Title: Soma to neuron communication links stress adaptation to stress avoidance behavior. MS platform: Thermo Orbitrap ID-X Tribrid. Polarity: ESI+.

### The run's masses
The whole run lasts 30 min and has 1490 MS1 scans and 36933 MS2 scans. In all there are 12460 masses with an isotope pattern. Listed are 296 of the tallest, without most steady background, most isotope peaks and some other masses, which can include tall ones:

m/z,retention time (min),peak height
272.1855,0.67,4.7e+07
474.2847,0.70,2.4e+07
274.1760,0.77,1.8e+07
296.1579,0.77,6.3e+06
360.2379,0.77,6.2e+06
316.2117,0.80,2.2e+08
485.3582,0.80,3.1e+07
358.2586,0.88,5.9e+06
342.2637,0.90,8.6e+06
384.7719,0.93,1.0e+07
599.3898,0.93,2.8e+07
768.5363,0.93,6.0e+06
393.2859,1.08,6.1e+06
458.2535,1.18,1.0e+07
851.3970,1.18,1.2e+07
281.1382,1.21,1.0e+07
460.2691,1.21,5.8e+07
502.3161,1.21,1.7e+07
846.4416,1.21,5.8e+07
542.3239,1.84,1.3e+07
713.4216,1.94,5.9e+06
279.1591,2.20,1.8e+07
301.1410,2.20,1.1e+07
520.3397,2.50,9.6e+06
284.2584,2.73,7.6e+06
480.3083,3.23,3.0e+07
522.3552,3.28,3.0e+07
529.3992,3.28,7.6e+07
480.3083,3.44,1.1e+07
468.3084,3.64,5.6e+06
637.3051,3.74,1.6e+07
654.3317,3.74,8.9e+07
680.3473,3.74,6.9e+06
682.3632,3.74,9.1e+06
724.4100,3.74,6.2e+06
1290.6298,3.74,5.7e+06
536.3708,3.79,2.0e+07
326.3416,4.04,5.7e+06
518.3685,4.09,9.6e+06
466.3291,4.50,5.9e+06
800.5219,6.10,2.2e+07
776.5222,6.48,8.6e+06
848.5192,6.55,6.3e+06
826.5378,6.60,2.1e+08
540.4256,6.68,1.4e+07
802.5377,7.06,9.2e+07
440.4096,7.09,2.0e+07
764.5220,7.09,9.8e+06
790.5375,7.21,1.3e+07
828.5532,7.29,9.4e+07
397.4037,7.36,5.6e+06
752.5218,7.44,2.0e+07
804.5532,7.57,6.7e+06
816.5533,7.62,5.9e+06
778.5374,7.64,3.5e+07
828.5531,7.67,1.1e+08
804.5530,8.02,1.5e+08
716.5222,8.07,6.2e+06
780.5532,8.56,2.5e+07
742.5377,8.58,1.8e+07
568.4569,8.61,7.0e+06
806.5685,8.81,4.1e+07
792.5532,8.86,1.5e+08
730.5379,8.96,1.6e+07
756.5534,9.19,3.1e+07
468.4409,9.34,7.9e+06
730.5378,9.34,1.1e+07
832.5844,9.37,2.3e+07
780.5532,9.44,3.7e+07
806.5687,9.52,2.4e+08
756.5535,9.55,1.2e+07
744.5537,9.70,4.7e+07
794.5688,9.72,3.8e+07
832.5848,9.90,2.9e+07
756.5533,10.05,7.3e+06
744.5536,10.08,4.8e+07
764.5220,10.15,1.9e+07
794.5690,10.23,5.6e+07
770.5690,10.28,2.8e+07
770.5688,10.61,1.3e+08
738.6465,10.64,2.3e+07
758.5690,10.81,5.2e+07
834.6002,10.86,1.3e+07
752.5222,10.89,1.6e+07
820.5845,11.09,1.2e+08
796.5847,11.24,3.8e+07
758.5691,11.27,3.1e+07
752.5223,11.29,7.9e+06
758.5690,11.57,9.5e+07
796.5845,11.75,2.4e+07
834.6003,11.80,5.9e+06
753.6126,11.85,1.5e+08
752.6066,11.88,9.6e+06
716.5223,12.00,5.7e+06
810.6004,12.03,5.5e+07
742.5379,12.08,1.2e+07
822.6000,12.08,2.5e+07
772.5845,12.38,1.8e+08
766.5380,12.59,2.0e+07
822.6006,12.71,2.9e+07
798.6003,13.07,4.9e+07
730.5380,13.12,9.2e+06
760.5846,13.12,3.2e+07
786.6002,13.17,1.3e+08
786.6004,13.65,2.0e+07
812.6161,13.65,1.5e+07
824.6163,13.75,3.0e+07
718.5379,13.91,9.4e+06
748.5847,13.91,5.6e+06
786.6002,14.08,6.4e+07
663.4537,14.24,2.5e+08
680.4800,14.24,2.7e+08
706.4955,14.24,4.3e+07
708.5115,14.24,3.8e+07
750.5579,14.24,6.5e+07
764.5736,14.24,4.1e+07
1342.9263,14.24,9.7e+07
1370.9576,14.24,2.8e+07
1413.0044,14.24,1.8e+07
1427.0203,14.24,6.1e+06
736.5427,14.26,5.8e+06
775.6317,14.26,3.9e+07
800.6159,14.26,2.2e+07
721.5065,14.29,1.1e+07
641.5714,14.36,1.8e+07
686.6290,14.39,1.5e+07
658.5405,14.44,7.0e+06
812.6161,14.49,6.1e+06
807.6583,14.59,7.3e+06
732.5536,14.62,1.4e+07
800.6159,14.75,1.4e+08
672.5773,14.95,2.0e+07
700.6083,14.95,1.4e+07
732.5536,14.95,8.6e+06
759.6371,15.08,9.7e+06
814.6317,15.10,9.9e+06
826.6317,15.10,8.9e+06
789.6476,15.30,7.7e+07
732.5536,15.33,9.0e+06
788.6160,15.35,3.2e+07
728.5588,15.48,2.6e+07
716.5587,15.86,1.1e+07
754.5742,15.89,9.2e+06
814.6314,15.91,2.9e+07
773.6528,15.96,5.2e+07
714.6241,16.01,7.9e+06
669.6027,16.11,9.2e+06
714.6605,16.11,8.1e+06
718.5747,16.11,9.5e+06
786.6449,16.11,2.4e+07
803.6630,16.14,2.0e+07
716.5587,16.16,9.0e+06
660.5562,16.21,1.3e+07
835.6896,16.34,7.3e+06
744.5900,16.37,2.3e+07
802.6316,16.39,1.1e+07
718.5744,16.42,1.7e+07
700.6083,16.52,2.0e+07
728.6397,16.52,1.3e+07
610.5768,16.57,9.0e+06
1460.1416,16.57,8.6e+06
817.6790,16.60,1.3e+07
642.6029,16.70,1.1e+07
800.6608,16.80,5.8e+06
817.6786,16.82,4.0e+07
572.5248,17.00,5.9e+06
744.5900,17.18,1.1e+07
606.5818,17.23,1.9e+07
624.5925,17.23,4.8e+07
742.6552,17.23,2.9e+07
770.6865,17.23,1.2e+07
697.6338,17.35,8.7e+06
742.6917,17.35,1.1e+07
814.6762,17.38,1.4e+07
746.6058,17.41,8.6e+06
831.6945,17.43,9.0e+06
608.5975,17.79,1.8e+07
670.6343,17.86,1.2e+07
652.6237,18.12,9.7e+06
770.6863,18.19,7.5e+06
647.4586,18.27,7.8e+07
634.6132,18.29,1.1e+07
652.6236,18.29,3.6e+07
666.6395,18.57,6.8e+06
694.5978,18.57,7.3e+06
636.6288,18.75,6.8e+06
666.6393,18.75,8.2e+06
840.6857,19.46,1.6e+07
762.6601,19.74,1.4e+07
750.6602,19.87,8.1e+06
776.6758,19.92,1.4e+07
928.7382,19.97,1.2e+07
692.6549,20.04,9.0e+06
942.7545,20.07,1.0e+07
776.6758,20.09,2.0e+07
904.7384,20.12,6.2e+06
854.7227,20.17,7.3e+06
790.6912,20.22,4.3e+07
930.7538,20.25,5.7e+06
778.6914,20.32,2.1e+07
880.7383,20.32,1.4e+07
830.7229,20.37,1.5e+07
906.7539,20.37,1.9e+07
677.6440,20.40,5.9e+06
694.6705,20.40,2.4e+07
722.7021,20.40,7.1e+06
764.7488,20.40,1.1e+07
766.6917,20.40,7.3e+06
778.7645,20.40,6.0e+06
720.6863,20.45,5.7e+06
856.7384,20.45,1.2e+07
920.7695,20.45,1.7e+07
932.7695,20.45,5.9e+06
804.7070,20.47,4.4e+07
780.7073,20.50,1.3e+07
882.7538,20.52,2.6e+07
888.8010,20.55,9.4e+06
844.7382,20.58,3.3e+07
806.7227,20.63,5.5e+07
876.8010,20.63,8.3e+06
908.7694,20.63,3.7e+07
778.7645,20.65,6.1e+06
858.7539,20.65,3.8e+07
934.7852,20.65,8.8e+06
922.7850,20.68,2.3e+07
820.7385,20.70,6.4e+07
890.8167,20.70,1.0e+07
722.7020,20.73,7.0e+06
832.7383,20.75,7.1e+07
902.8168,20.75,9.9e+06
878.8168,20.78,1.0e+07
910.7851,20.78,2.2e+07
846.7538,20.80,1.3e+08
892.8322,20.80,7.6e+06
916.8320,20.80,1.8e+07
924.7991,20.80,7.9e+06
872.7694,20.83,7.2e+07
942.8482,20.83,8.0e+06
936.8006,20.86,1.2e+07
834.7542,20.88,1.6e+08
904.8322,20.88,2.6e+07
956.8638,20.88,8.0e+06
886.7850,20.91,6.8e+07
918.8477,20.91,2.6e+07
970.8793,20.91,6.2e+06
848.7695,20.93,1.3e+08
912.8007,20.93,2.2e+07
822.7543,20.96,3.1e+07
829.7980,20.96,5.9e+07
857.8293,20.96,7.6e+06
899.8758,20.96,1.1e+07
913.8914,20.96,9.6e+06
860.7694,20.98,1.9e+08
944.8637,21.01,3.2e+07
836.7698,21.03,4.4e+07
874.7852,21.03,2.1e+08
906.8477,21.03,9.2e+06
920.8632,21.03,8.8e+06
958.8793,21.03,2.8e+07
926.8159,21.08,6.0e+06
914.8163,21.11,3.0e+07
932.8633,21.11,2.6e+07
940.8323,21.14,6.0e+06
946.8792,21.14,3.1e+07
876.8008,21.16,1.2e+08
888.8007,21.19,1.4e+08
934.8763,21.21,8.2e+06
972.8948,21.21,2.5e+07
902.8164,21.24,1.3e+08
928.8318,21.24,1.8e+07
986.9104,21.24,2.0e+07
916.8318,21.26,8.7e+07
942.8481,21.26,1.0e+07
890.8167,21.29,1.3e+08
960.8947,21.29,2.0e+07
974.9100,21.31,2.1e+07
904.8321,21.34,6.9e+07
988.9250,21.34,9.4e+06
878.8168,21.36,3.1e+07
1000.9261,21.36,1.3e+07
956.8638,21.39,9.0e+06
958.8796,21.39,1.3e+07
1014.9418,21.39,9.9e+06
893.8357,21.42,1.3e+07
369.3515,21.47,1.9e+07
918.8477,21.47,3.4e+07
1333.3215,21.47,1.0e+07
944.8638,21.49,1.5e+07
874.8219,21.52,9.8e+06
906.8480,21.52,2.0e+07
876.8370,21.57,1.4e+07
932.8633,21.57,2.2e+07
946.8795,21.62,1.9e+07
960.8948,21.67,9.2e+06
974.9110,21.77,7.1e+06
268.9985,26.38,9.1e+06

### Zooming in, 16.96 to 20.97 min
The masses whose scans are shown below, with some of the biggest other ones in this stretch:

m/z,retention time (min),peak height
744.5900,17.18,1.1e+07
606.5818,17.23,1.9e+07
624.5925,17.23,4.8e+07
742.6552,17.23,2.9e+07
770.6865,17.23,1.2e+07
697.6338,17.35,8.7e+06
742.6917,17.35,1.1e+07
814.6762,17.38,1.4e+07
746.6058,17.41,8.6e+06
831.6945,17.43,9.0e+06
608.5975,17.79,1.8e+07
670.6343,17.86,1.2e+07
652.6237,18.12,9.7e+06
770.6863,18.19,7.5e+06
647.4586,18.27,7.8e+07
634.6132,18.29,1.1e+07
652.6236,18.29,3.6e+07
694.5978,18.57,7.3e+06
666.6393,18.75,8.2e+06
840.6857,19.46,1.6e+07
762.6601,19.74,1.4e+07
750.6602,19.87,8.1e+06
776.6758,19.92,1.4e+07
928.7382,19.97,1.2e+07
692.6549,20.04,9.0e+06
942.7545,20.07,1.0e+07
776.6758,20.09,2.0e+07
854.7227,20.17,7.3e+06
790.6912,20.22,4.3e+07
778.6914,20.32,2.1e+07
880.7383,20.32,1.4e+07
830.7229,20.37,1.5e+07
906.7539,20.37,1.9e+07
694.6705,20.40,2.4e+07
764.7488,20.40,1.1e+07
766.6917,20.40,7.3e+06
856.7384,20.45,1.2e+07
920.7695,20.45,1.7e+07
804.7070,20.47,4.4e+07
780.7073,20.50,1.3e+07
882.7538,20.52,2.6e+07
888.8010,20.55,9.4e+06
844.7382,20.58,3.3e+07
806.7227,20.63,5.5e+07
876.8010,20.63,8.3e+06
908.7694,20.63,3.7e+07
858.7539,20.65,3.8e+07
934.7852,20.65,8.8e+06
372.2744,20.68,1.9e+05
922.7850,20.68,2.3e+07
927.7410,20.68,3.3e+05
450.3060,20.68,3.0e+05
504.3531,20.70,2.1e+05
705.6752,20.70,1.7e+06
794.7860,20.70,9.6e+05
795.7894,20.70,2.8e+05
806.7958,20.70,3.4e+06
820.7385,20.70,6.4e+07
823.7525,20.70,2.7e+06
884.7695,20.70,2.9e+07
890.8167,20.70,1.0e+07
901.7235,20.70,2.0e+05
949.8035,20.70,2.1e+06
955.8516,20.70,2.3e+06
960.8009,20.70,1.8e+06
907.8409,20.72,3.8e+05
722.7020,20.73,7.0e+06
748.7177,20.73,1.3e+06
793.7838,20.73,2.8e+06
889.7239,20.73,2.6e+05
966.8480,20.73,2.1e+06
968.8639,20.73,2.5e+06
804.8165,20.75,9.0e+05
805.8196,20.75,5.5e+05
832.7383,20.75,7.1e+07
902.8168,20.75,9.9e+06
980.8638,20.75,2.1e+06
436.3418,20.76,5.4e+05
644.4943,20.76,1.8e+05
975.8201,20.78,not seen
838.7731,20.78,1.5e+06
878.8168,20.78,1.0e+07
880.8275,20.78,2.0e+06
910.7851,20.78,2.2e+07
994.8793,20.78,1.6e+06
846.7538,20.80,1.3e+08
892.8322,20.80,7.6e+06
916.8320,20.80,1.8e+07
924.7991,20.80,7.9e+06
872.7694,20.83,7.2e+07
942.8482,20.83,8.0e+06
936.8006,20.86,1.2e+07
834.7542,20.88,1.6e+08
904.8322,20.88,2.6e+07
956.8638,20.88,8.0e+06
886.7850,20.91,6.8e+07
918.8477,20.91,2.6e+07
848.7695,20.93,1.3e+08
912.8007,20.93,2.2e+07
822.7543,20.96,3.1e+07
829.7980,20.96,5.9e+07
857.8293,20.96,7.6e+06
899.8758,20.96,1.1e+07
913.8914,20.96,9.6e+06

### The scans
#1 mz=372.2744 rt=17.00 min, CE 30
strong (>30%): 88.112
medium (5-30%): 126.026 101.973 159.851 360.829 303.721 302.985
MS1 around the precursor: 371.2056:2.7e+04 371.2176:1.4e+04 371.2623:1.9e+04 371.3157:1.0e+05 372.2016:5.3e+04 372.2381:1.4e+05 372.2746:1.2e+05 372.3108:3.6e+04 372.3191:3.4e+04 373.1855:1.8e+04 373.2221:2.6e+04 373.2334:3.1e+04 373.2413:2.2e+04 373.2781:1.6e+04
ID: Tentative composition C20H38NO5+. Some main peaks are unassigned, so the spectrum may be mixed. The spectrum may be mixed.

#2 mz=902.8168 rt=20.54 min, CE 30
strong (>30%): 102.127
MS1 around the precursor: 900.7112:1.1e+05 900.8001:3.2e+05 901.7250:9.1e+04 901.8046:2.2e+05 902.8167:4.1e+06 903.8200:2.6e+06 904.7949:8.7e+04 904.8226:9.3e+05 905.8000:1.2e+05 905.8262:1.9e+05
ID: Composition C57H108NO6+; not identified further. Estimated probability 0.99.

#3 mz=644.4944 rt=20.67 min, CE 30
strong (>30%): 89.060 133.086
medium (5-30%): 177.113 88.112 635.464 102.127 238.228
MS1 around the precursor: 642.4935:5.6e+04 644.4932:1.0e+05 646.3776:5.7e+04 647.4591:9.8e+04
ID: Composition C32H70NO11+; not identified further. Estimated probability 0.96. Likely class: Organooxygen compounds.
Peak formulas, by exact mass:
177.113 C8H17O4+
133.086 C6H13O3+
89.060 C4H9O2+

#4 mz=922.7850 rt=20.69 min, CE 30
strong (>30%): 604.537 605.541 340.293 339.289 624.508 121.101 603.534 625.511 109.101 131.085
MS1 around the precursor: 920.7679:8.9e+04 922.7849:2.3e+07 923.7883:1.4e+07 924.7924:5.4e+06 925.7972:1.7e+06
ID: Composition C59H104NO6+; not identified further. Estimated probability 0.92. Likely class: Glycerolipids.
Peak formulas, by exact mass:
603.534 C39H71O4+
339.289 C21H39O3+
131.085 C10H11+
121.101 C9H13+
109.101 C8H13+

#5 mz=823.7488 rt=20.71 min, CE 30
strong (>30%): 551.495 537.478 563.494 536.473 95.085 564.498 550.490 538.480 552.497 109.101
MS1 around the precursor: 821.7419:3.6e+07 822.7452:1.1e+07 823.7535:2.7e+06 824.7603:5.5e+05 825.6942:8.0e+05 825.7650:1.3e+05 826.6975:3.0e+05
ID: Composition C50H99N2O6+; not identified further. This ion alone may not settle the call.

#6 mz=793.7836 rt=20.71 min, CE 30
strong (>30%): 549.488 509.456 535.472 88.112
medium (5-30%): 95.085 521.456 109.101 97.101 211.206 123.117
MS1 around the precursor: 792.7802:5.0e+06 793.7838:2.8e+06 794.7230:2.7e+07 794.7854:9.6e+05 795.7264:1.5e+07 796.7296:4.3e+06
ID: Tentative composition C51H102NO4+. What was isolated is the M+1 isotope of that ion. Estimated probability 0.76.

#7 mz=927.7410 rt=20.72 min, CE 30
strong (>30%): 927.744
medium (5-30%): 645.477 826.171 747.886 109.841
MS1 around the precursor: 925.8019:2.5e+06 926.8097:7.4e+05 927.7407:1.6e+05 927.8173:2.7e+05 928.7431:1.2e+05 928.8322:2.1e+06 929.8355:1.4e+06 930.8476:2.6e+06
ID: Tentative composition C59H100NaO6+. This ion alone may not settle the call. The spectrum may be mixed.

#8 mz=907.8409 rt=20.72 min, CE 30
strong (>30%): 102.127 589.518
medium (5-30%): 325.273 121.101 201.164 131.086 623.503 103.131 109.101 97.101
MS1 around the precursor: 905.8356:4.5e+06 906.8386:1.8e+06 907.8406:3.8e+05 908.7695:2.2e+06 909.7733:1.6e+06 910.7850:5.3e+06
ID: Tentative composition C56H111N2O6+. This ion alone may not settle the call. Estimated probability 0.87.
Peak formulas, by exact mass:
325.273 C20H37O3+
201.164 C15H21+
131.086 C10H11+
121.101 C9H13+
109.101 C8H13+
102.127 C6H16N+
97.101 C7H13+

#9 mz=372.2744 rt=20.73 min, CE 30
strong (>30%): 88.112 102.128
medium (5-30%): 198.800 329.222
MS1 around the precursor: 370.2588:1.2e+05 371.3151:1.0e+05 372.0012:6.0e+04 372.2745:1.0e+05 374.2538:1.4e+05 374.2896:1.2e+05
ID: Tentative composition C20H38NO5+. Estimated probability 0.89.
Possible structures for C20H34O5 [M+NH4]+ (probability):
PGD1, CCCCCC(O)C=CC1C(=O)CC(O)C1CCCCCCC(=O)O: 0.26
alprostadil, CCCCCC(O)C=CC1C(O)CC(=O)C1CCCCCCC(=O)O: 0.03
something else: 0.71
Peak formulas, by exact mass:
102.128 C6H16N+
88.112 C5H14N+

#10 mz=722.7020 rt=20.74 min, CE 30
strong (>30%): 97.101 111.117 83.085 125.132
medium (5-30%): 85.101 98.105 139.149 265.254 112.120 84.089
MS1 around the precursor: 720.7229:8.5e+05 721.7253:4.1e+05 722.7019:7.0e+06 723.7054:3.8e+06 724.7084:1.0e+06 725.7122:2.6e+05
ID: Tentative composition C46H92NO4+. Estimated probability 0.85.
Peak formulas, by exact mass:
139.149 C10H19+
125.132 C9H17+
111.117 C8H15+
97.101 C7H13+
85.101 C6H13+
83.085 C6H11+

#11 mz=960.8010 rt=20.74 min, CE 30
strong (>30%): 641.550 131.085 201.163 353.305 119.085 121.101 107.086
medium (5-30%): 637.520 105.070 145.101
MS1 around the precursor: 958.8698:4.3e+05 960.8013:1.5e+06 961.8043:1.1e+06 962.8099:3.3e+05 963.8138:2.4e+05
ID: [M+NH4]+ of TG 59:9, C62H102O6 (rule-based lipid annotation).
Peak formulas, by exact mass:
641.550 C42H73O4+
353.305 C22H41O3+
201.163 C15H21+
145.101 C11H13+
131.085 C10H11+
121.101 C9H13+
119.085 C9H11+
107.086 C8H11+
105.070 C8H9+

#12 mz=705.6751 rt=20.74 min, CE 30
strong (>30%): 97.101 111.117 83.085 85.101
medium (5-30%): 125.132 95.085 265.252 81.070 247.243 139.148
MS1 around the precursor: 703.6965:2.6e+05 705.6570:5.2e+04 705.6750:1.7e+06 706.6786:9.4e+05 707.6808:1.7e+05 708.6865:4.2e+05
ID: Tentative composition C46H89O4+. Estimated probability 0.59.
Peak formulas, by exact mass:
265.252 C18H33O+
139.148 C10H19+
125.132 C9H17+
111.117 C8H15+
97.101 C7H13+
95.085 C7H11+
85.101 C6H13+
83.085 C6H11+
81.070 C6H9+

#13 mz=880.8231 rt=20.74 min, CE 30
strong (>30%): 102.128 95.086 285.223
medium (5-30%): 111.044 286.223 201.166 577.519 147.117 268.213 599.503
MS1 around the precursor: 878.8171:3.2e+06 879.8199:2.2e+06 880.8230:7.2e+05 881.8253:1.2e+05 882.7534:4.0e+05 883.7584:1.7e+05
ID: Tentative composition C55H108NO6+. What was isolated is the M+2 isotope of that ion. Estimated probability 0.54.

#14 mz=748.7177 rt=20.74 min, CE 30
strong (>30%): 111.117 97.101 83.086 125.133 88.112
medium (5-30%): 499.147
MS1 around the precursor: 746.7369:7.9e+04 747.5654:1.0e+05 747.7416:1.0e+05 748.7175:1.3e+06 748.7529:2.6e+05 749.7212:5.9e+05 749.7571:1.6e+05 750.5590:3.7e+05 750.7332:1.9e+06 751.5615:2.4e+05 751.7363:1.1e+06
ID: Level 4: C48H94NO4+.
Peak formulas, by exact mass:
125.133 C9H17+
111.117 C8H15+
97.101 C7H13+
88.112 C5H14N+
83.086 C6H11+

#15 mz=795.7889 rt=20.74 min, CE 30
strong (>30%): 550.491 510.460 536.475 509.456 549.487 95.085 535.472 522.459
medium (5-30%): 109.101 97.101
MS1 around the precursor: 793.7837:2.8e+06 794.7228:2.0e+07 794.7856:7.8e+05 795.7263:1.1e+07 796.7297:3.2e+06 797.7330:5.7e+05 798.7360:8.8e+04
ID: Tentative composition C50H103N2O4+. This ion alone may not settle the call. Some main peaks are unassigned, so the spectrum may be mixed. The spectrum may be mixed.

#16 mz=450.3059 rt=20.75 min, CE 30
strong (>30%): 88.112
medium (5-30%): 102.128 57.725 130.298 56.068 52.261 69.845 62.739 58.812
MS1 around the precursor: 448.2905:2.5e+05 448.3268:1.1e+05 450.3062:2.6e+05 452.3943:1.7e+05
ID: Tentative composition C22H44NO8+. This ion alone may not settle the call. Estimated probability 0.68.
Peak formulas, by exact mass:
102.128 C6H16N+
88.112 C5H14N+

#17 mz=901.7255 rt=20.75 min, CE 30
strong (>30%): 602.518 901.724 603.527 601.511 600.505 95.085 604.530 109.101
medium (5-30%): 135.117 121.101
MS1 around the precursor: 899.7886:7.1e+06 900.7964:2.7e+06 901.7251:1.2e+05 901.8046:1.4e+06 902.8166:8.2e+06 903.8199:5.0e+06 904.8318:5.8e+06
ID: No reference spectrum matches. No formula scored well. Small ions: 135.117 C10H15+, 121.101 C9H13+, 109.101 C8H13+, 95.085 C7H11+. The spectrum may be mixed.

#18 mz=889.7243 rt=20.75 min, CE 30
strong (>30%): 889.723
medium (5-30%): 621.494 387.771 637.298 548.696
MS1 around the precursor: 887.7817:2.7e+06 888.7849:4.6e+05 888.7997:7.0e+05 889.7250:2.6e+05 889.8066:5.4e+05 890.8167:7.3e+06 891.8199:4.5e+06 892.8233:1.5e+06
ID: Composition C56H98NaO6+; not identified further. This ion alone may not settle the call. The spectrum may be mixed.

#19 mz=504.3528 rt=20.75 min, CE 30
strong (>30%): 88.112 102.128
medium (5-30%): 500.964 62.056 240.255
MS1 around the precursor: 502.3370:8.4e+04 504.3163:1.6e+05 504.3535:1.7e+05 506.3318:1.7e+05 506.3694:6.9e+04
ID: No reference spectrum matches. Tentative formulas, best first: C26H50NO8+ 0.47. Small ions: 102.128 C6H16N+, 88.112 C5H14N+.

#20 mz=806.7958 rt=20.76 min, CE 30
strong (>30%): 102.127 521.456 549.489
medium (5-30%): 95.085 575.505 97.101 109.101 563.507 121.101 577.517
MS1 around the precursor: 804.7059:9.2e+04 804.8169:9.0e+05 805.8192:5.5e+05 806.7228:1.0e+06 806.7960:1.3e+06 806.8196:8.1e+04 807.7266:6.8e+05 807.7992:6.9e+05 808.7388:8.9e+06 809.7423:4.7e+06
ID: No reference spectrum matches. No formula scored well. Small ions: 121.101 C9H13+, 109.101 C8H13+, 102.127 C6H16N+, 97.101 C7H13+, 95.085 C7H11+.

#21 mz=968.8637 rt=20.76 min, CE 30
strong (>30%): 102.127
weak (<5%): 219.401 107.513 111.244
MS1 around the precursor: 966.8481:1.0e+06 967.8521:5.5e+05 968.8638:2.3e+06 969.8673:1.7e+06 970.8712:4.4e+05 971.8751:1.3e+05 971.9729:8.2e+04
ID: Tentative composition C62H114NO6+. A better scan would help confirm this. Estimated probability 0.89.

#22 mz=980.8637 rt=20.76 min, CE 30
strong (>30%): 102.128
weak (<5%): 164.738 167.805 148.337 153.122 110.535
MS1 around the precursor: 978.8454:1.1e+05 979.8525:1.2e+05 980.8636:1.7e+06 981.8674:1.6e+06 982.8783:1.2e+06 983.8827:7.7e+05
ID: Tentative composition C63H114NO6+. Estimated probability 0.75.

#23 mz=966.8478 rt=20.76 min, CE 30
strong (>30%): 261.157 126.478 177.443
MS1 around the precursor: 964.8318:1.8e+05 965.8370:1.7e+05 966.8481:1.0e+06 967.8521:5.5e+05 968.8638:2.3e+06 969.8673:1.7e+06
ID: Tentative composition C62H112NO6+. A better scan would help confirm this. Some main peaks are unassigned, so the spectrum may be mixed.

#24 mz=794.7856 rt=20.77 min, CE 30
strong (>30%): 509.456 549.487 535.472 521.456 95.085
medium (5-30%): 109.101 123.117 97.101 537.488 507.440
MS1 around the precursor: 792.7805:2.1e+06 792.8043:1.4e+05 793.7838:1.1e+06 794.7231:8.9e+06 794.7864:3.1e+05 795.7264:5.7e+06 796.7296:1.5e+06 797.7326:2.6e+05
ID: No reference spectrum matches. No formula scored well. Small ions: 123.117 C9H15+, 109.101 C8H13+, 97.101 C7H13+, 95.085 C7H11+. The spectrum may be mixed.

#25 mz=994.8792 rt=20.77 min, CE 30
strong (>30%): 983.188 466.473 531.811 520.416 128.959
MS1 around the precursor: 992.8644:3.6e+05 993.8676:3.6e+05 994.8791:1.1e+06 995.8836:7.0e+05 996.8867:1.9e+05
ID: Tentative composition C64H116NO6+. A better scan would help confirm this. Some main peaks are unassigned, so the spectrum may be mixed.

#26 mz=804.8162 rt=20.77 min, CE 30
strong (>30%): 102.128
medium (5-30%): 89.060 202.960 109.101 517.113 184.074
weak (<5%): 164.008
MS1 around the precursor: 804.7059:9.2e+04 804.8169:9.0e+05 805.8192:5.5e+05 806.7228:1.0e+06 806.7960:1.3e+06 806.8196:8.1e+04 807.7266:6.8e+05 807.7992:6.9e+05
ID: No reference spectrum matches. No formula scored well. Small ions: 109.101 C8H13+, 102.128 C6H16N+, 89.060 C4H9O2+.

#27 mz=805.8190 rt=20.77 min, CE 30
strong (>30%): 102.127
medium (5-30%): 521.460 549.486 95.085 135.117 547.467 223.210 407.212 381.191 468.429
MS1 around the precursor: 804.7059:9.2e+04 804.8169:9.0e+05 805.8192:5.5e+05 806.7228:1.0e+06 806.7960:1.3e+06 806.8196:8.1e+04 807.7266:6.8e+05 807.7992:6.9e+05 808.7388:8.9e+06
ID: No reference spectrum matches. No formula scored well. Small ions: 102.127 C6H16N+, 95.085 C7H11+.

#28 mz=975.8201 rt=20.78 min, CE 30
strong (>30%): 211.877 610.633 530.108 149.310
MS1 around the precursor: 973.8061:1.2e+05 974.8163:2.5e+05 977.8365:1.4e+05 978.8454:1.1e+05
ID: Tentative composition C63H108NO6+. What was isolated is the M+1 isotope of that ion.

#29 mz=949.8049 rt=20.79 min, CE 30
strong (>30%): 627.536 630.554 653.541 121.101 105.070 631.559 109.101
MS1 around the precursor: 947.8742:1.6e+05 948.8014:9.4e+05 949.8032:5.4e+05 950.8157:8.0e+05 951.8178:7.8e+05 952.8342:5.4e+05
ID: Composition C61H106NO6+; not identified further. Estimated probability 0.98. Likely class: Glycerolipids. What was isolated is the M+1 isotope of that ion.

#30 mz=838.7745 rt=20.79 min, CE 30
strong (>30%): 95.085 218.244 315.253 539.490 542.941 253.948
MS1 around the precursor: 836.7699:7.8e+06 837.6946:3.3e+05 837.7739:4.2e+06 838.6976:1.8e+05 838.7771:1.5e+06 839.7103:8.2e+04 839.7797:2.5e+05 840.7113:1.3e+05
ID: Tentative composition C52H102NO6+. What was isolated is the M+2 isotope of that ion. Estimated probability 0.80.

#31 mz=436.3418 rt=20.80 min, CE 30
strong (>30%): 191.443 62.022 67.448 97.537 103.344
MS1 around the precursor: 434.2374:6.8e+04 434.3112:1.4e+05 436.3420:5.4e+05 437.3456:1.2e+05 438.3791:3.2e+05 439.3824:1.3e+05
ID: Tentative composition C26H46NO4+. A better scan would help confirm this. Some main peaks are unassigned, so the spectrum may be mixed.

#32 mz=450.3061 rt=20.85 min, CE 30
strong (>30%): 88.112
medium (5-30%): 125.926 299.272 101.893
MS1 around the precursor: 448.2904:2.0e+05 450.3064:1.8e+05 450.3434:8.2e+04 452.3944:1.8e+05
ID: Tentative composition C22H44NO8+. This ion alone may not settle the call. Estimated probability 0.70.
Peak formulas, by exact mass:
88.112 C5H14N+

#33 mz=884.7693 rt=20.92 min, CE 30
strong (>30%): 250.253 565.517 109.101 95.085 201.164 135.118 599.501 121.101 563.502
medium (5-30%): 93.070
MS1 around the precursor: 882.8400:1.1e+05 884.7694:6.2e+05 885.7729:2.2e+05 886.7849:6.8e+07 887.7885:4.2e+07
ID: Composition C56H102NO6+; not identified further. Estimated probability 0.99. Likely class: Glycerolipids.
Peak formulas, by exact mass:
599.501 C39H67O4+
565.517 C36H69O4+
563.502 C36H67O4+
250.253 C17H32N+
201.164 C15H21+
135.118 C10H15+
121.101 C9H13+
109.101 C8H13+
95.085 C7H11+
93.070 C7H9+

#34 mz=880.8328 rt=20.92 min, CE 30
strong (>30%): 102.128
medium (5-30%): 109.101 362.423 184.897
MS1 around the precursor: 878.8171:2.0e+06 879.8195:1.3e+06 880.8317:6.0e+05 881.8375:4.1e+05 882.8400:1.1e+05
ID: Composition C55H110NO6+; not identified further. Estimated probability 0.93. Likely class: Glycerolipids.
Peak formulas, by exact mass:
109.101 C8H13+

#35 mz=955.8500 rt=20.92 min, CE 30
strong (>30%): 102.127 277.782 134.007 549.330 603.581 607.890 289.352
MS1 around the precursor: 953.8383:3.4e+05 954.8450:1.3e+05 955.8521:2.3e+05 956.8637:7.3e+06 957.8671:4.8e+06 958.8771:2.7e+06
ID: Tentative composition C61H112NO6+. What was isolated is the M+1 isotope of that ion.

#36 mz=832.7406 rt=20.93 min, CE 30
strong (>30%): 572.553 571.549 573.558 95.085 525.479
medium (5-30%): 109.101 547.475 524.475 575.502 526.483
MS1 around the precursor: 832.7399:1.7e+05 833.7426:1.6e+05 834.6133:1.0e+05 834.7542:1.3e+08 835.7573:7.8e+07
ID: Tentative composition C52H98NO6+.
Peak formulas, by exact mass:
575.502 C37H67O4+
573.558 C39H73O2+
572.553 C39H72O2+•
109.101 C8H13+
95.085 C7H11+

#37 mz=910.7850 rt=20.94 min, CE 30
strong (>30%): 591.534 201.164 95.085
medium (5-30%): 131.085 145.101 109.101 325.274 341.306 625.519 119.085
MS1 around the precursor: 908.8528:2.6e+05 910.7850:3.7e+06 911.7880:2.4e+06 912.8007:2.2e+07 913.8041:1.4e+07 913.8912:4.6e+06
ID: Ion C58H104NO6+, likely [M+NH4]+ of C58H100O6; structure open. Estimated probability 1.00. Likely class: Glycerolipids.
Peak formulas, by exact mass:
625.519 C41H69O4+
591.534 C38H71O4+
201.164 C15H21+
145.101 C11H13+
131.085 C10H11+
119.085 C9H11+
109.101 C8H13+
95.085 C7H11+

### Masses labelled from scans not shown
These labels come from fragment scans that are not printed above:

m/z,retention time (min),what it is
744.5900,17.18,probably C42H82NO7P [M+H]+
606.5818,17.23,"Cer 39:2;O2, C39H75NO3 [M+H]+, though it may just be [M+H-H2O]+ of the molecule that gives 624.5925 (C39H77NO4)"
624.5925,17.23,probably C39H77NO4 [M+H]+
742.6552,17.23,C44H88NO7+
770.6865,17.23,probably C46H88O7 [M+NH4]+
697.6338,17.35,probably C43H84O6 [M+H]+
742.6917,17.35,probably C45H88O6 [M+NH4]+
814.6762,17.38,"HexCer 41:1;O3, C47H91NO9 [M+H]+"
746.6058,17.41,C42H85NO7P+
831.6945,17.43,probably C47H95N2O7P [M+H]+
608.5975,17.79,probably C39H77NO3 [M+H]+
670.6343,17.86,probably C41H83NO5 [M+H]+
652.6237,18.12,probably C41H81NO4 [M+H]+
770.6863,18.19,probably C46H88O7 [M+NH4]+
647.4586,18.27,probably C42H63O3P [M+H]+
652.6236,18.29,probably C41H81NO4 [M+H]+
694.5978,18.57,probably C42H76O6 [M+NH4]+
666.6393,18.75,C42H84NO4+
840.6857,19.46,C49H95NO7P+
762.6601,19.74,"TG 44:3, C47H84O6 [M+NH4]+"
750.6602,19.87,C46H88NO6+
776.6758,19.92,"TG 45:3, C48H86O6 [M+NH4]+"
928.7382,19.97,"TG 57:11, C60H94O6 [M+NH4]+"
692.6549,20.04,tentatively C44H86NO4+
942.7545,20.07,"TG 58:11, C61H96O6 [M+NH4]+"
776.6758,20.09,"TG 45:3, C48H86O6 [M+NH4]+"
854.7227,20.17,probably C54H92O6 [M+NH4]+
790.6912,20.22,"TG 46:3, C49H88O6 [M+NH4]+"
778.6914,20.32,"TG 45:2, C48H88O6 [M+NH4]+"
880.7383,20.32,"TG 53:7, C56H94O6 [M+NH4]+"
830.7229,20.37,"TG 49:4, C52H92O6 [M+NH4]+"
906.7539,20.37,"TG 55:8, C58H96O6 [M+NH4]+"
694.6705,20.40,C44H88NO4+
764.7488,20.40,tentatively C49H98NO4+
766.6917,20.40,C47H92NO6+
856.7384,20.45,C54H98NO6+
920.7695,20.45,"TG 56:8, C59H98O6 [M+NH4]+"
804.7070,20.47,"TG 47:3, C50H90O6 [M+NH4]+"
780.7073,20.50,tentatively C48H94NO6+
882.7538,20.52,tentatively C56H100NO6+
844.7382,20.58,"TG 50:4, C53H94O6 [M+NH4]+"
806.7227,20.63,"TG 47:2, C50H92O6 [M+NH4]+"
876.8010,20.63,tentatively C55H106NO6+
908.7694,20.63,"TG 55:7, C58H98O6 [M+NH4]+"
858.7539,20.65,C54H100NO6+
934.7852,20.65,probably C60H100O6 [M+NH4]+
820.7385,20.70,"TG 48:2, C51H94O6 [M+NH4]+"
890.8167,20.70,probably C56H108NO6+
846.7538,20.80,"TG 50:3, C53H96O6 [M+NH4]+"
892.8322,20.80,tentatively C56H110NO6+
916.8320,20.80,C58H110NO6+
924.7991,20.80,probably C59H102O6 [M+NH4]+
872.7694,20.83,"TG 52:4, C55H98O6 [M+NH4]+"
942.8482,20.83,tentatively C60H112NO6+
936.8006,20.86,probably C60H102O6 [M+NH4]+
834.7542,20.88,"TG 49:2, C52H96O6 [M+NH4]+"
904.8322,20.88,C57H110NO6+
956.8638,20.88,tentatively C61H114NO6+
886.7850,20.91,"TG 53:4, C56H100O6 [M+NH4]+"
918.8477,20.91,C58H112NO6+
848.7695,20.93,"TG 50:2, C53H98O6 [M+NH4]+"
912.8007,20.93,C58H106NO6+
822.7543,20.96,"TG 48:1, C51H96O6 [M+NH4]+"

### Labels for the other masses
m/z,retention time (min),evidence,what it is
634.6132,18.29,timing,probably [M+H-H2O]+ of the molecule that gives 652.6236 (C41H81NO4)
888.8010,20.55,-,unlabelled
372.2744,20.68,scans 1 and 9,tentatively C20H38NO5+ (the spectrum may be mixed)
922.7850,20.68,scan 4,C59H104NO6+
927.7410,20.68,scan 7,tentatively C59H100NaO6+ (the spectrum may be mixed)
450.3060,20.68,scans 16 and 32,tentatively C22H44NO8+
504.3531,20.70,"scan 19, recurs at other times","unlabelled (perhaps background, or a peak's tail)"
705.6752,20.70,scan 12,tentatively C46H89O4+
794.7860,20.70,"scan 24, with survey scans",probably an isotope peak of 792.7802
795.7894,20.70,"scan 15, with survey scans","probably an isotope peak of 792.7802, and not the ion that its scan alone suggests"
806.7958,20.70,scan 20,unlabelled
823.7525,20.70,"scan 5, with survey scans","probably an isotope peak of 820.7385, and not the ion that its scan alone suggests"
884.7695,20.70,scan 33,C56H102NO6+
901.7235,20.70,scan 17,unlabelled
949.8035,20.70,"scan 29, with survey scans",probably an isotope peak of 948.8012
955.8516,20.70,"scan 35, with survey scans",probably an isotope peak of 954.8481
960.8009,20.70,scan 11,"TG 59:9, C62H102O6 [M+NH4]+"
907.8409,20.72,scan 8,tentatively C56H111N2O6+
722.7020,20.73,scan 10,tentatively C46H92NO4+
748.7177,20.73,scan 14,C48H94NO4+
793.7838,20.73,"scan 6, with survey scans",probably an isotope peak of 792.7802
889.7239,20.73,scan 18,probably C56H98NaO6+ (the spectrum may be mixed)
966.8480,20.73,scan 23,tentatively C62H112NO6+ (the spectrum may be mixed)
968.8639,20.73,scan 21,tentatively C62H114NO6+
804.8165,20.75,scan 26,unlabelled
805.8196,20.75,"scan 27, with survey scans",probably an isotope peak of 804.8165
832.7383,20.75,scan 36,tentatively C52H98NO6+
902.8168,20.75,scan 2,C57H108NO6+
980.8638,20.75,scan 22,tentatively C63H114NO6+
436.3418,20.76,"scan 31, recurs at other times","tentatively C26H46NO4+ (the spectrum may be mixed) (perhaps background, or a peak's tail)"
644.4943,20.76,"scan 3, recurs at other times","C32H70NO11+ (perhaps background, or a peak's tail)"
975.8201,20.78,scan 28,"perhaps an isotope peak of C63H108NO6+ (not in the survey scan, so doubtful)"
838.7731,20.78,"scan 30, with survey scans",probably an isotope peak of 836.7689
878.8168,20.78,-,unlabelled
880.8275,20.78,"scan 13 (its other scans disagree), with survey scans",probably an isotope peak of 878.8168
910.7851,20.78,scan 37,probably C58H100O6 [M+NH4]+
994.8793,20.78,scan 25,tentatively C64H116NO6+ (the spectrum may be mixed)
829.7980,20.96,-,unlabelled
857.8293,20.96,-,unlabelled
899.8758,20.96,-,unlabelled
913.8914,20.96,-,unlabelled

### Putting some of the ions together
- At 18.29 min, 2 masses probably come from one molecule, C41H81NO4: 652.6236 [M+H]+ and 634.6132 [M+H-H2O]+.